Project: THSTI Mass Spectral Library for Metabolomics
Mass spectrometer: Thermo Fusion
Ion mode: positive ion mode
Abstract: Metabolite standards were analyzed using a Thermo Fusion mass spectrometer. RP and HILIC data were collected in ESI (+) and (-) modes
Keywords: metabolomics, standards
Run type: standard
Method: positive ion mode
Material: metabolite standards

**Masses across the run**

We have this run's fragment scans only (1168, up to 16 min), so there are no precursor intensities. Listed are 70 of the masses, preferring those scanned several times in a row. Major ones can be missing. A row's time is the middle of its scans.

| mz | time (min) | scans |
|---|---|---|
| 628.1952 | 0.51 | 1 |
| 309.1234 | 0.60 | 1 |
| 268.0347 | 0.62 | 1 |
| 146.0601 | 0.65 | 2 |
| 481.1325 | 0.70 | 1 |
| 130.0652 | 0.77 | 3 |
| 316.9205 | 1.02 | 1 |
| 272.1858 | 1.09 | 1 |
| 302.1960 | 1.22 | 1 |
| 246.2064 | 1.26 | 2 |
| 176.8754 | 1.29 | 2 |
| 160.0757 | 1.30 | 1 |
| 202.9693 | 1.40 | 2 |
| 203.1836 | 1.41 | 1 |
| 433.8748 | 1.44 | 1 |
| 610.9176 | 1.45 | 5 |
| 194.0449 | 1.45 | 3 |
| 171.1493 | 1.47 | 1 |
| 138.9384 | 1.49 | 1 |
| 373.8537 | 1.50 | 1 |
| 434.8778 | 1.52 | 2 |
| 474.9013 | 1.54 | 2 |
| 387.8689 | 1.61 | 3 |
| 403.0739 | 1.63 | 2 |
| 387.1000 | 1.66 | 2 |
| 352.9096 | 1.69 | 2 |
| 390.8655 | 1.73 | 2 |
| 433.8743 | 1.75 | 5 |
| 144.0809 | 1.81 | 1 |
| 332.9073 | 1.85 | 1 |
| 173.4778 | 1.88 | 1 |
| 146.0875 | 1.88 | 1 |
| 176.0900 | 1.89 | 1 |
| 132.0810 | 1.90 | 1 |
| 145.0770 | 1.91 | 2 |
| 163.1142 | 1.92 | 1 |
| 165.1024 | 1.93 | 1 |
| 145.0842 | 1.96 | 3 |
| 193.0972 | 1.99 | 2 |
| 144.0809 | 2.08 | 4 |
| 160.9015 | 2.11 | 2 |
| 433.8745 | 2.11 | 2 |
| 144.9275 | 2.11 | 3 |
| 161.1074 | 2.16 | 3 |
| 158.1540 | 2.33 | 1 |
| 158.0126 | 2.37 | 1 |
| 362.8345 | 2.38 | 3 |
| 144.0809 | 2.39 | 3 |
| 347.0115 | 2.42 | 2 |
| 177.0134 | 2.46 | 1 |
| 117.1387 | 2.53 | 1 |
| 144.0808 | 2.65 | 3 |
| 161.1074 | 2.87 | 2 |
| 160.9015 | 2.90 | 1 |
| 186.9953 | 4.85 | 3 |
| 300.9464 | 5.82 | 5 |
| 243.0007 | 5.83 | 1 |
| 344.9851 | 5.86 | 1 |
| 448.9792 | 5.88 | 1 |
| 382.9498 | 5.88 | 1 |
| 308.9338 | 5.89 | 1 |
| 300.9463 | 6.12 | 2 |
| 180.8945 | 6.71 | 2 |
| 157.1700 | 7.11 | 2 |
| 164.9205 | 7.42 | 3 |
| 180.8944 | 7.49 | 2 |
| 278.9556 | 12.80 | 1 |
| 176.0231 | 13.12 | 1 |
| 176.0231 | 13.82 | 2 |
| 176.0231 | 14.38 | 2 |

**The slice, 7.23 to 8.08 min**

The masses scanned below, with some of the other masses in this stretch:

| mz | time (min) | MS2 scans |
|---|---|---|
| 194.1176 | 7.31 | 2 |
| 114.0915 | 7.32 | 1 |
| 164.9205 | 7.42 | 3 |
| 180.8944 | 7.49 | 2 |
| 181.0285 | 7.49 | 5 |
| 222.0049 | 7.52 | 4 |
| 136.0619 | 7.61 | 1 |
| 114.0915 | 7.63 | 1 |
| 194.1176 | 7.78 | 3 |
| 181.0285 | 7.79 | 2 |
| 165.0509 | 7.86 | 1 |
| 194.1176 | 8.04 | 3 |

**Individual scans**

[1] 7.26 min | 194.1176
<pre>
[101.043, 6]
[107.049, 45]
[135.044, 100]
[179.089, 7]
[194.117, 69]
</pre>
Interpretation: Ion formula C11H16NO2+; adduct and structure open.
Fragment ions:
- m/z 194.117 precursor
- m/z 135.044 C8H7O2+
- m/z 107.049 C7H7O+

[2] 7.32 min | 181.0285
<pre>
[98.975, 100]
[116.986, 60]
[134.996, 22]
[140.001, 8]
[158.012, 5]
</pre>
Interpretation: Probably not a sample metabolite as such: calcium adduct ion, CaC6H9N2O2+.

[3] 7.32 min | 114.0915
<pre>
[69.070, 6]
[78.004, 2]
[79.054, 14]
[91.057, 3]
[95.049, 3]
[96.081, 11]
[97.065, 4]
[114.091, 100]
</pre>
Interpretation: Ion formula C6H12NO+; adduct and structure open.
Fragment ions:
- m/z 114.091 precursor
- m/z 97.065 C6H9O+
- m/z 96.081 C6H10N+
- m/z 79.054 C6H7+
- m/z 69.070 C5H9+

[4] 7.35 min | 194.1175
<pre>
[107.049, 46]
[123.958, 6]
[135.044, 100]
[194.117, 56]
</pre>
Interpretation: Ion formula C11H16NO2+; adduct and structure open.
Fragment ions:
- m/z 194.117 precursor
- m/z 135.044 C8H7O2+
- m/z 107.049 C7H7O+

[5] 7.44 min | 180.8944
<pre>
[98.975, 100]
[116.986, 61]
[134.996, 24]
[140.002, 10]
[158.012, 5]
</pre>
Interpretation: Likely inorganic or metal-containing ion.

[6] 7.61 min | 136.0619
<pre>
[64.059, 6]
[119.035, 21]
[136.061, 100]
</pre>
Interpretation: Ion formula C5H6N5+; adduct and structure open. This scan alone may not settle the call.
Fragment ions:
- m/z 136.061 precursor
- m/z 119.035 C5H3N4+

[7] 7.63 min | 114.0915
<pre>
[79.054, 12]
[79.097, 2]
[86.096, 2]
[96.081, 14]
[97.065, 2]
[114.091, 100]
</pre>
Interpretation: Ion formula C6H12NO+; adduct and structure open.
Fragment ions:
- m/z 114.091 precursor
- m/z 97.065 C6H9O+
- m/z 96.081 C6H10N+
- m/z 86.096 C5H12N+
- m/z 79.054 C6H7+

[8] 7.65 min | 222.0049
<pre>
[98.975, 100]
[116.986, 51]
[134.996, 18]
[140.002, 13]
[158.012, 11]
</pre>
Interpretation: Probably not a sample metabolite as such: calcium adduct ion, CaC6H9NO4Na+.

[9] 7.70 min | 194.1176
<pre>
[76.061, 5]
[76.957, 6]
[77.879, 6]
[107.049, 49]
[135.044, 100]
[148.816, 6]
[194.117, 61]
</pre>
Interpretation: Ion formula C11H16NO2+; adduct and structure open.
Fragment ions:
- m/z 194.117 precursor
- m/z 135.044 C8H7O2+
- m/z 107.049 C7H7O+

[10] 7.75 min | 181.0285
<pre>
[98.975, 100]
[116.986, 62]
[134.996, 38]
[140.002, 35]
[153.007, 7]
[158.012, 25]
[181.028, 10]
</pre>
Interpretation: Probably not a sample metabolite as such: calcium adduct ion, CaC6H9N2O2+.

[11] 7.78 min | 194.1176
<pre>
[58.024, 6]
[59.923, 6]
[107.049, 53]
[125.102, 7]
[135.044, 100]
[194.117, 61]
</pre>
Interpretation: Ion formula C11H16NO2+; adduct and structure open.
Fragment ions:
- m/z 194.117 precursor
- m/z 135.044 C8H7O2+
- m/z 107.049 C7H7O+

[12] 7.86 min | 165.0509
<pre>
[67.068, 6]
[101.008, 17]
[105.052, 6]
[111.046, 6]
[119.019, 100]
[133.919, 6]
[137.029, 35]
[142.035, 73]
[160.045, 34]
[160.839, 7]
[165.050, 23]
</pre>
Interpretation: Probably not a sample metabolite as such: magnesium adduct ion, MgC6H9N2O2+.

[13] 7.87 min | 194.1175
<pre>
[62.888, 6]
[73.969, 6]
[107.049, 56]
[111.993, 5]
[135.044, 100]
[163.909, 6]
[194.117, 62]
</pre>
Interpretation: Ion formula C11H16NO2+; adduct and structure open.
Fragment ions:
- m/z 194.117 precursor
- m/z 135.044 C8H7O2+
- m/z 107.049 C7H7O+

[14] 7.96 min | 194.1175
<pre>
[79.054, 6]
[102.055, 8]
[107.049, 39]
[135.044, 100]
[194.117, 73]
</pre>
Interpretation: Ion formula C11H16NO2+; adduct and structure open.
Fragment ions:
- m/z 194.117 precursor
- m/z 135.044 C8H7O2+
- m/z 107.049 C7H7O+
- m/z 102.055 C4H8NO2+
- m/z 79.054 C6H7+

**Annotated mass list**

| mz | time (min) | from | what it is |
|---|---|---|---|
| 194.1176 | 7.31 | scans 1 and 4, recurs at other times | C11H16NO2+ (perhaps background, or a peak's tail) |
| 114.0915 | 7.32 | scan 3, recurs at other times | C6H12NO+ (perhaps background, or a peak's tail) |
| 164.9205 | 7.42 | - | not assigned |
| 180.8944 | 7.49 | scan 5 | probably an inorganic or metal-containing ion |
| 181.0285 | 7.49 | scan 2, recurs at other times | probably a calcium adduct ion (perhaps background, or a peak's tail) |
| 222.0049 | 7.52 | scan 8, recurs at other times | probably a calcium adduct ion (perhaps background, or a peak's tail) |
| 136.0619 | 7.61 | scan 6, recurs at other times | probably C5H6N5+ (perhaps background, or a peak's tail) |
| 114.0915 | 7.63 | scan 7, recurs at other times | C6H12NO+ (perhaps background, or a peak's tail) |
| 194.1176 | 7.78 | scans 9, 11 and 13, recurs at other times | C11H16NO2+ (perhaps background, or a peak's tail) |
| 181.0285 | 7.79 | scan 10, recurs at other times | probably a calcium adduct ion (perhaps background, or a peak's tail) |
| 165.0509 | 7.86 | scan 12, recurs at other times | probably a magnesium adduct ion (perhaps background, or a peak's tail) |
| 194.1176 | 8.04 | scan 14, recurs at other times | C11H16NO2+ (perhaps background, or a peak's tail) |